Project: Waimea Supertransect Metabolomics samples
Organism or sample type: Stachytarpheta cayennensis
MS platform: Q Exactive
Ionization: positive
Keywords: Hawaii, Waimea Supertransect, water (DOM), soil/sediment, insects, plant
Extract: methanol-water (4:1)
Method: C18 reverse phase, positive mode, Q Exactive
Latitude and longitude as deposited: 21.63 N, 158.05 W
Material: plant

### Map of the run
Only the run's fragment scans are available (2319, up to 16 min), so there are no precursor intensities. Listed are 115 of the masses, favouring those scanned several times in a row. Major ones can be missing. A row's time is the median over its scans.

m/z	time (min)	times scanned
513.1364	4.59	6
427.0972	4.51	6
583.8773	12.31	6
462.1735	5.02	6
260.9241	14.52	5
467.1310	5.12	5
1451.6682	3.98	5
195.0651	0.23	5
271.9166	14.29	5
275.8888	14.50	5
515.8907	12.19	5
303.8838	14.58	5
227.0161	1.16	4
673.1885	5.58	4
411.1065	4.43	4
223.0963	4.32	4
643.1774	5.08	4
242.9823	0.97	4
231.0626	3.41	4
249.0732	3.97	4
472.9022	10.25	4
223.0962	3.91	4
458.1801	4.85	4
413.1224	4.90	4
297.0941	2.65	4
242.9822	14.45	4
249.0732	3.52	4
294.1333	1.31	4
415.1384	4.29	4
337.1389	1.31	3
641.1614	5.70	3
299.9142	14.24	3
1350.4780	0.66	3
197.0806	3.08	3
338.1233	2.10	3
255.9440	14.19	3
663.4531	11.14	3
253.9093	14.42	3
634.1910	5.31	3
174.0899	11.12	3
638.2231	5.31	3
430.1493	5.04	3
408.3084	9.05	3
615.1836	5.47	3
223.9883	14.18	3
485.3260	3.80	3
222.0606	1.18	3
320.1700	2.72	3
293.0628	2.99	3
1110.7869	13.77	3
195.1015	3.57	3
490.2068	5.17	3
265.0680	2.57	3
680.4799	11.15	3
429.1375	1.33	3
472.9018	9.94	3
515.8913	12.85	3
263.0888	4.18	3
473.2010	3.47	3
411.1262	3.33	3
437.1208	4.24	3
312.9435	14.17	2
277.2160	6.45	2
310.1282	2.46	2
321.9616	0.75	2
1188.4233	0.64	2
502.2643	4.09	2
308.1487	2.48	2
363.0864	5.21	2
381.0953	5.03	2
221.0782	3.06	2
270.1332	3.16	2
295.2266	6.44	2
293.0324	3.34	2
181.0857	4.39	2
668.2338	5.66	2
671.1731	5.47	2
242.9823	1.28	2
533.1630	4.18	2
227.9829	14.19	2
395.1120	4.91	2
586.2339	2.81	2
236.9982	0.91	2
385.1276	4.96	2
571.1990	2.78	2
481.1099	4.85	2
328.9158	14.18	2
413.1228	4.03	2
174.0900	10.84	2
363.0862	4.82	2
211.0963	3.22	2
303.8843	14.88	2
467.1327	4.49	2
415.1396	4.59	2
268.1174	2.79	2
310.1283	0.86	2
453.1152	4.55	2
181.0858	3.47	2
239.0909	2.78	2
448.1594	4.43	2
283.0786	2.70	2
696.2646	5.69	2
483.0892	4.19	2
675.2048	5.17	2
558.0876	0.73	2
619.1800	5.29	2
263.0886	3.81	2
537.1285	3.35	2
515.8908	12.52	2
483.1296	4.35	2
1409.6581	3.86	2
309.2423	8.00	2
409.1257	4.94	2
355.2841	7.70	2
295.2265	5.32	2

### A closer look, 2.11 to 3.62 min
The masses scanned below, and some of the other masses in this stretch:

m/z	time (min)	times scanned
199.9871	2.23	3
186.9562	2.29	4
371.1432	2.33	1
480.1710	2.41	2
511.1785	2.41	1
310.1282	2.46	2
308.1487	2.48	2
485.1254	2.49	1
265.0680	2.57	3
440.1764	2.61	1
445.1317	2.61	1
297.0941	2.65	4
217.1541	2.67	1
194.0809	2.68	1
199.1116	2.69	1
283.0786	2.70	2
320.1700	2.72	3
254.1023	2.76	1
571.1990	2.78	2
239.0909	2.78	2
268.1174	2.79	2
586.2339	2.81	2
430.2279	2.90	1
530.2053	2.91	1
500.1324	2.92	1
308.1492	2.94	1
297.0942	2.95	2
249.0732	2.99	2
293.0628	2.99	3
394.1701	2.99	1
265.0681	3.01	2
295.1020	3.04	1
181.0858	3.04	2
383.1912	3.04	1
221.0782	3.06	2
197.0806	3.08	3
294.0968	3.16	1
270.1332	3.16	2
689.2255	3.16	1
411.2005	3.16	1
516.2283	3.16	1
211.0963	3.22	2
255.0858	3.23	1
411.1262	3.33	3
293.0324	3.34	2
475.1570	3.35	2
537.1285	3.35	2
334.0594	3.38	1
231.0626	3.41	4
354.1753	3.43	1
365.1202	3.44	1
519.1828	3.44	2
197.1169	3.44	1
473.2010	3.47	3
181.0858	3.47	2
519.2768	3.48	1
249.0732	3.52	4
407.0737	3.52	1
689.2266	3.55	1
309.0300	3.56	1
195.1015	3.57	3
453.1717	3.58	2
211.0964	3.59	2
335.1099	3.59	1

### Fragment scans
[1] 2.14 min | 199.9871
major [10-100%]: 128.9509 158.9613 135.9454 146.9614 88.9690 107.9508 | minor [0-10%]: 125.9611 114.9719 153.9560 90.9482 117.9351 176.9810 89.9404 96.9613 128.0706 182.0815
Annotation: Reads as inorganic or metal-containing ion. (p = 0.80)

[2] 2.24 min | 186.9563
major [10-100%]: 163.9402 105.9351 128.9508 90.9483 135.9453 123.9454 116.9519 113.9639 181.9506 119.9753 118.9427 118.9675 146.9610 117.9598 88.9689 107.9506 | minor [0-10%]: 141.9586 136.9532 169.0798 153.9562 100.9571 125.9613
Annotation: Reads as inorganic or metal-containing ion. (p = 0.80)

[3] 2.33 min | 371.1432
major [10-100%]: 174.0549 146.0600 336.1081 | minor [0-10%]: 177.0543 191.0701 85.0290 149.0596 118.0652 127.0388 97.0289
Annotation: Ion C16H23N2O8+, likely [M+NH4]+ of C16H19NO8; structure open. (p = 0.97).
Peak formulas, by exact mass:
  336.1081: C16H18NO7+
  191.0701: C11H11O3+
  177.0543: C10H9O3+
  174.0549: C10H8NO2+
  149.0596: C9H9O2+
  146.0600: C9H8NO+
  85.0290: C4H5O2+
Chance of each structure for C16H19NO8 [M+NH4]+:
  O=C(O)Cc1cn(OC2OC(CO)C(O)C(O)C2O)c2ccccc12: 13%
  2-oxindole-3-acetyl-glucose, O=C(CC1C(=O)Nc2ccccc21)OC1OC(CO)C(O)C(O)C1O: 4%
  none of these: 83%

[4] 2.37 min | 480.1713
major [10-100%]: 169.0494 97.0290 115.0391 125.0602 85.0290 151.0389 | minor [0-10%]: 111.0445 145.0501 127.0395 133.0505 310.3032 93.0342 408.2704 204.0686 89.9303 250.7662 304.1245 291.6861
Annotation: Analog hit: Primeverin | COC(=O)c1ccc(OC)cc1OC1OC(COC2OCC(O)C(O)C2O)C(O)C(O)C1O | [M+NH4]+ | delta -14.0157 | -CH2. So [M+NH4]+ of C19H26O13. The link is tentative.
Peak formulas, by exact mass:
  169.0494: C8H9O4+
  151.0389: C8H7O3+
  145.0501: C6H9O4+
  133.0505: C5H9O4+
  127.0395: C6H7O3+
  125.0602: C7H9O2+
  115.0391: C5H7O3+
  111.0445: C6H7O2+
  97.0290: C5H5O2+
  93.0342: C6H5O+
  85.0290: C4H5O2+

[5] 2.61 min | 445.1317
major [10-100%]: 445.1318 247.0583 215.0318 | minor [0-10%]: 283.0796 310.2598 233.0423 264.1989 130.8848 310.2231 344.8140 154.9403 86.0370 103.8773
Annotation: The ion is C17H26NaO12+. (p = 0.91).
Peak formulas, by exact mass:
  445.1318: precursor
  283.0796: C11H16NaO7+
  247.0583: C11H12NaO5+
  233.0423: C10H10NaO5+

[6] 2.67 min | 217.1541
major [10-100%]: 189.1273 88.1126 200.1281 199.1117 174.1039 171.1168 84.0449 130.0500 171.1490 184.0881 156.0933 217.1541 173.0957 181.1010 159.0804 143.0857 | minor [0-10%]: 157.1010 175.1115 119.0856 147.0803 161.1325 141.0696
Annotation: Ion C10H21N2O3+, likely [M+H]+ of C10H20N2O3; structure open.

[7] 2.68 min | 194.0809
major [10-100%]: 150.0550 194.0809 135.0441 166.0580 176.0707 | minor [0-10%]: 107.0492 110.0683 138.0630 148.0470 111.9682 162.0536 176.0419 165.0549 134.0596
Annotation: Ion C10H12NO3+, likely [M+H]+ of C10H11NO3; structure open. (p = 0.93).
Peak formulas, by exact mass:
  194.0809: precursor
  176.0707: C10H10NO2+
  150.0550: C8H8NO2+
  135.0441: C8H7O2+
  107.0492: C7H7O+

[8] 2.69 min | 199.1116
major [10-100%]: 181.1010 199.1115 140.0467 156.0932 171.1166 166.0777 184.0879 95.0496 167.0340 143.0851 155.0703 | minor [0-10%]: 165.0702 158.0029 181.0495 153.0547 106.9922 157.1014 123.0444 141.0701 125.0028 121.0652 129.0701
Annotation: The ion is C14H15O+. (p = 1.00).
Peak formulas, by exact mass:
  199.1115: precursor
  184.0879: C13H12O+•
  181.1010: C14H13+
  171.1166: C13H15+
  166.0777: C13H10+•
  165.0702: C13H9+
  157.1014: C12H13+
  156.0932: C12H12+•
  143.0851: C11H11+
  141.0701: C11H9+
  95.0496: C6H7O+

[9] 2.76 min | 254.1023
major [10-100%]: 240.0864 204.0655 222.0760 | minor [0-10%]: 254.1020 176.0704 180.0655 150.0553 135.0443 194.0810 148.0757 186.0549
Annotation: Ion C12H16NO5+, likely [M+H]+ of C12H15NO5; structure open. (p = 0.82).
Peak formulas, by exact mass:
  254.1020: precursor
  240.0864: C11H14NO5+
  222.0760: C11H12NO4+
  204.0655: C11H10NO3+
  180.0655: C9H10NO3+
  176.0704: C10H10NO2+
  150.0553: C8H8NO2+

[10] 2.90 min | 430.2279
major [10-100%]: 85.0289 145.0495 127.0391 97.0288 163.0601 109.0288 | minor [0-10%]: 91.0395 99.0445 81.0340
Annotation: Ion C17H36NO11+, likely [M+NH4]+ of C17H32O11; structure open. (p = 0.93). Likely class: Fatty Acyls.
Peak formulas, by exact mass:
  163.0601: C6H11O5+
  145.0495: C6H9O4+
  127.0391: C6H7O3+
  109.0288: C6H5O2+
  99.0445: C5H7O2+
  97.0288: C5H5O2+
  91.0395: C3H7O3+
  85.0289: C4H5O2+
Chance of each structure for C17H32O11 [M+NH4]+:
  CCCCCOC1OC(CO)C(OC2OC(CO)C(O)C(O)C2O)C(O)C1O: 7%
  CCCC(C)OC1OC(COC2OC(CO)C(O)C(O)C2O)C(O)C(O)C1O: 4%
  Isopentyl gentiobioside, CC(C)CCOC1OC(COC2OC(CO)C(O)C(O)C2O)C(O)C(O)C1O: 3%
  none of these: 86%

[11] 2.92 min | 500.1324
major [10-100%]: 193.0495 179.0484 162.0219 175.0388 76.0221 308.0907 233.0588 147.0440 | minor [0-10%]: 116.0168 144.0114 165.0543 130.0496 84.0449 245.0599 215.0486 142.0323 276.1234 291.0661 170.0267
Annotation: Ranked ion formulas (unconfirmed): C20H26N3O10S+ 0.42.

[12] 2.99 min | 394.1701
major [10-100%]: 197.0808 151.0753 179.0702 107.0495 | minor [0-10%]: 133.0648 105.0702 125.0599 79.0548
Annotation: Low-mass fragments fit 125.0599 C7H9O2+, 107.0495 C7H7O+, 105.0702 C8H9+.

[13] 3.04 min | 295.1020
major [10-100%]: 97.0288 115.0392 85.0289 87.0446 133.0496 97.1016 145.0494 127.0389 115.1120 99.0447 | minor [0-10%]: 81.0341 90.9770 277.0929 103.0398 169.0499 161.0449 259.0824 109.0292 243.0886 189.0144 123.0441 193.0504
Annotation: The ion is C11H19O9+. (p = 1.00).
Peak formulas, by exact mass:
  277.0929: C11H17O8+
  169.0499: C8H9O4+
  161.0449: C6H9O5+
  145.0494: C6H9O4+
  133.0496: C5H9O4+
  127.0389: C6H7O3+
  115.1120: C7H15O+
  115.0392: C5H7O3+
  103.0398: C4H7O3+
  99.0447: C5H7O2+
  97.1016: C7H13+
  97.0288: C5H5O2+
  87.0446: C4H7O2+
  85.0289: C4H5O2+
  81.0341: C5H5O+

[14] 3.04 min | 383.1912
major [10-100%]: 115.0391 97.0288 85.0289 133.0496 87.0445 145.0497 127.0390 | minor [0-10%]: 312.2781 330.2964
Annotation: Ion C16H31O10+, likely [M+H]+ of C16H30O10; structure open. (p = 0.96).
Peak formulas, by exact mass:
  145.0497: C6H9O4+
  133.0496: C5H9O4+
  127.0390: C6H7O3+
  115.0391: C5H7O3+
  97.0288: C5H5O2+
  87.0445: C4H7O2+
  85.0289: C4H5O2+

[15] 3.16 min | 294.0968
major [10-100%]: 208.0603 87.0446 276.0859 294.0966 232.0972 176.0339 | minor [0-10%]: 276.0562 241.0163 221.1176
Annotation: Ion C14H16NO6+, likely [M+H]+ of C14H15NO6; structure open. (p = 0.72).
Peak formulas, by exact mass:
  294.0966: precursor
  232.0972: C13H14NO3+
  208.0603: C10H10NO4+
  176.0339: C9H6NO3+
  87.0446: C4H7O2+

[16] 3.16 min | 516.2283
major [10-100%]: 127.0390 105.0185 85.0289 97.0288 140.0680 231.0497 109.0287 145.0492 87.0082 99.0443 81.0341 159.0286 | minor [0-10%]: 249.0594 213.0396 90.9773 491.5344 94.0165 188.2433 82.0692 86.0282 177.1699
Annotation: Ion C20H38NO14+, likely [M+NH4]+ of C20H34O14; structure open. (p = 0.99).
Peak formulas, by exact mass:
  231.0497: C9H11O7+
  213.0396: C9H9O6+
  159.0286: C6H7O5+
  145.0492: C6H9O4+
  127.0390: C6H7O3+
  109.0287: C6H5O2+
  105.0185: C3H5O4+
  99.0443: C5H7O2+
  97.0288: C5H5O2+
  87.0082: C3H3O3+
  85.0289: C4H5O2+
  81.0341: C5H5O+

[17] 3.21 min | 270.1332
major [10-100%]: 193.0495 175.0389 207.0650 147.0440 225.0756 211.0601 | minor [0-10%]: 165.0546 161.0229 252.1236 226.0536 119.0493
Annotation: Tentative composition C13H20NO5+. (p = 0.87).
Peak formulas, by exact mass:
  225.0756: C11H13O5+
  211.0601: C10H11O5+
  207.0650: C11H11O4+
  193.0495: C10H9O4+
  175.0389: C10H7O3+
  165.0546: C9H9O3+
  147.0440: C9H7O2+

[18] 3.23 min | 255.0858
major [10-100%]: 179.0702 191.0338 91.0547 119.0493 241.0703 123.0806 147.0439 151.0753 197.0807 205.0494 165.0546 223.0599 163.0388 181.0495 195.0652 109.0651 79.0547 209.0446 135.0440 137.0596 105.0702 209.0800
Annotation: Ion C12H15O6+, likely [M+H]+ of C12H14O6; structure open. (p = 0.95).
Peak formulas, by exact mass:
  241.0703: C11H13O6+
  223.0599: C11H11O5+
  209.0446: C10H9O5+
  205.0494: C11H9O4+
  197.0807: C10H13O4+
  195.0652: C10H11O4+
  191.0338: C10H7O4+
  181.0495: C9H9O4+
  179.0702: C10H11O3+
  165.0546: C9H9O3+
  163.0388: C9H7O3+
  151.0753: C9H11O2+
  147.0439: C9H7O2+
  137.0596: C8H9O2+
  135.0440: C8H7O2+
  123.0806: C8H11O+
  119.0493: C8H7O+
  109.0651: C7H9O+
  105.0702: C8H9+
  91.0547: C7H7+
  79.0547: C6H7+

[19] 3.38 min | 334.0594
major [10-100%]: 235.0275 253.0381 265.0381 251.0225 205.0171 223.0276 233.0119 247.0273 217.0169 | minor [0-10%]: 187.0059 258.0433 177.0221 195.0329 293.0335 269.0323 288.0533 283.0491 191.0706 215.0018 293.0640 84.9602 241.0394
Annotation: Precursor loses C5H7NO3 to 205.0171. Ranked ion formulas (unconfirmed): C12H16NO8S+ 0.79. If right, neutral C12H15NO8S, [M+H]+. If C12H16NO8S+: fragments: 293.0335 C10H13O8S+, 288.0533 C11H14NO6S+, 269.0323 C8H13O8S+, 265.0381 C9H13O7S+, 258.0433 C10H12NO5S+, 253.0381 C8H13O7S+, 251.0225 C8H11O7S+, 247.0273 C9H11O6S+, 235.0275 C8H11O6S+, 233.0119 C8H9O6S+, 223.0276 C7H11O6S+, 217.0169 C8H9O5S+, 205.0171 C7H9O5S+, 195.0329 C6H11O5S+, 187.0059 C7H7O4S+, 177.0221 C6H9O4S+.

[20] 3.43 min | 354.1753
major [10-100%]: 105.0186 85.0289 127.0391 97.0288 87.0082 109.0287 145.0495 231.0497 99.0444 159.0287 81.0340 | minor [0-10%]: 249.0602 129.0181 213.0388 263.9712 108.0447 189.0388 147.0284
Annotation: Ion C14H28NO9+, likely [M+NH4]+ of C14H24O9; structure open. (p = 1.00). Likely class: Fatty Acyls.
Peak formulas, by exact mass:
  159.0287: C6H7O5+
  145.0495: C6H9O4+
  127.0391: C6H7O3+
  109.0287: C6H5O2+
  105.0186: C3H5O4+
  99.0444: C5H7O2+
  97.0288: C5H5O2+
  87.0082: C3H3O3+
  85.0289: C4H5O2+
  81.0340: C5H5O+
Chance of each structure for C14H24O9 [M+NH4]+:
  CC(C)CCOC1OC(COC(=O)CC(=O)O)C(O)C(O)C1O (in silico): 7%
  CCCCCOC1OC(COC(=O)CC(=O)O)C(O)C(O)C1O (in silico): 5%
  none of these: 88%

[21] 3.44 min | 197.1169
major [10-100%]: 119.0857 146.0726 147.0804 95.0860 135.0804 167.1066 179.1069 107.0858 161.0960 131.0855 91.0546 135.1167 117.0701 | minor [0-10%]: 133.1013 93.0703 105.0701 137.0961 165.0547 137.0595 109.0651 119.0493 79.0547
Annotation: The ion is C11H17O3+. (p = 1.00).
Peak formulas, by exact mass:
  179.1069: C11H15O2+
  167.1066: C10H15O2+
  161.0960: C11H13O+
  147.0804: C10H11O+
  146.0726: C10H10O+•
  137.0961: C9H13O+
  137.0595: C8H9O2+
  135.1167: C10H15+
  135.0804: C9H11O+
  133.1013: C10H13+
  131.0855: C10H11+
  119.0857: C9H11+
  117.0701: C9H9+
  109.0651: C7H9O+
  107.0858: C8H11+
  105.0701: C8H9+
  95.0860: C7H11+
  93.0703: C7H9+
  91.0546: C7H7+

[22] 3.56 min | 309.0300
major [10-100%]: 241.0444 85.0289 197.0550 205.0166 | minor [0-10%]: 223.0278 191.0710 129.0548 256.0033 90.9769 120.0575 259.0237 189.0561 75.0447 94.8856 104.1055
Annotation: Low-mass fragments fit 85.0289 C4H5O2+.

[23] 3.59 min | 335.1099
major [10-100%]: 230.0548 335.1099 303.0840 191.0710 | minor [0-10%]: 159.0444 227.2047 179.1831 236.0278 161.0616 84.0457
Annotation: Tentative composition C15H20NaO7+. (p = 0.68).
Peak formulas, by exact mass:
  335.1099: precursor
  303.0840: C14H16NaO6+
  230.0548: C11H11NaO4+•
  191.0710: C11H11O3+
  159.0444: C10H7O2+

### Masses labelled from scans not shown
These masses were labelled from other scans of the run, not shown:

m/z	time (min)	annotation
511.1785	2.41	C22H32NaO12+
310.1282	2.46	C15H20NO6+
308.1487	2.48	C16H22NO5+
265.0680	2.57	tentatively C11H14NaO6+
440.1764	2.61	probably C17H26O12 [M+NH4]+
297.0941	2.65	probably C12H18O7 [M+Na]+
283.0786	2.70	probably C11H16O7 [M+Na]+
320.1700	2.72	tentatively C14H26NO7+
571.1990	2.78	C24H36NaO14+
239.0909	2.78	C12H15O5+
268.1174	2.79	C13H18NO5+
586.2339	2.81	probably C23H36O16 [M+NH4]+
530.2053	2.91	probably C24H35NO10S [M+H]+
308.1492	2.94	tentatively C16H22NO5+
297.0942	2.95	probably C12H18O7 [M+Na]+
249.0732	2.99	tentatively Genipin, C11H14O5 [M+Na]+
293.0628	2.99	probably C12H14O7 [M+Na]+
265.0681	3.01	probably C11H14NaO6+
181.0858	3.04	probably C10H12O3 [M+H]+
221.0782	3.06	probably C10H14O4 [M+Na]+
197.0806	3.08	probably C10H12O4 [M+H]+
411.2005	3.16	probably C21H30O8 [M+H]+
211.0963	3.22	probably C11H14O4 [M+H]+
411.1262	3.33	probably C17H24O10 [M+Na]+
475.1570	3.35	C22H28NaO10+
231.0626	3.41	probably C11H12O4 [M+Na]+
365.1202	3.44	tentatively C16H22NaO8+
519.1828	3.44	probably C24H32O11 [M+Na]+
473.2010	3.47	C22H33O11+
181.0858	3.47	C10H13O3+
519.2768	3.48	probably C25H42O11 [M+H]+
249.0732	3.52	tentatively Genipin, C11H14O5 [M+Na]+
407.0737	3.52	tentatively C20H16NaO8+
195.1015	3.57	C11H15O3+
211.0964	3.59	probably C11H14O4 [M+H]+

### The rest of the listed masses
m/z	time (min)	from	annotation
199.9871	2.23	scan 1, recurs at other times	probably an inorganic or metal-containing ion (perhaps background, or a peak's tail)
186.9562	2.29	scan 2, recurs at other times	probably an inorganic or metal-containing ion (perhaps background, or a peak's tail)
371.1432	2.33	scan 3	probably C16H19NO8 [M+NH4]+
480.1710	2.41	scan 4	probably C19H26O13 [M+NH4]+
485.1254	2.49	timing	probably [M+Na]+ of the molecule that gives 480.1710 (C19H26O13)
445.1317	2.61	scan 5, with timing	probably [M+Na]+ of the molecule that gives 440.1764 (C17H26O12)
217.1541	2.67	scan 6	probably C10H20N2O3 [M+H]+
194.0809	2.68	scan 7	probably C10H11NO3 [M+H]+
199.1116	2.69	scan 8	C14H15O+
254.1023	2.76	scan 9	probably C12H15NO5 [M+H]+
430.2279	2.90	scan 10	probably C17H32O11 [M+NH4]+
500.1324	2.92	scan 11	not assigned
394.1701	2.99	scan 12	not assigned
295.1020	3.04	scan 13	C11H19O9+
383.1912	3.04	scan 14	probably C16H30O10 [M+H]+
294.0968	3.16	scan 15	probably C14H15NO6 [M+H]+
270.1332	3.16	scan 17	tentatively C13H20NO5+
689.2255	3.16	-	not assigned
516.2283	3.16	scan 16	probably C20H34O14 [M+NH4]+
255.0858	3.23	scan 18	probably C12H14O6 [M+H]+
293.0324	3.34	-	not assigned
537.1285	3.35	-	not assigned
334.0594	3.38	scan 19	not assigned
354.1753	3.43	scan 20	probably C14H24O9 [M+NH4]+
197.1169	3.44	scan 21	C11H17O3+
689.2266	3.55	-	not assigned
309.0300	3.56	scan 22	not assigned
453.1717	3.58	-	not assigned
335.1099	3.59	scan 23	tentatively C15H20NaO7+

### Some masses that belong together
- At 2.41 min, 2 masses probably come from one molecule, C19H26O13: 480.1710 [M+NH4]+ and 485.1254 [M+Na]+.
- At 2.61 min, 2 masses probably come from one molecule, C17H26O12: 440.1764 [M+NH4]+ and 445.1317 [M+Na]+.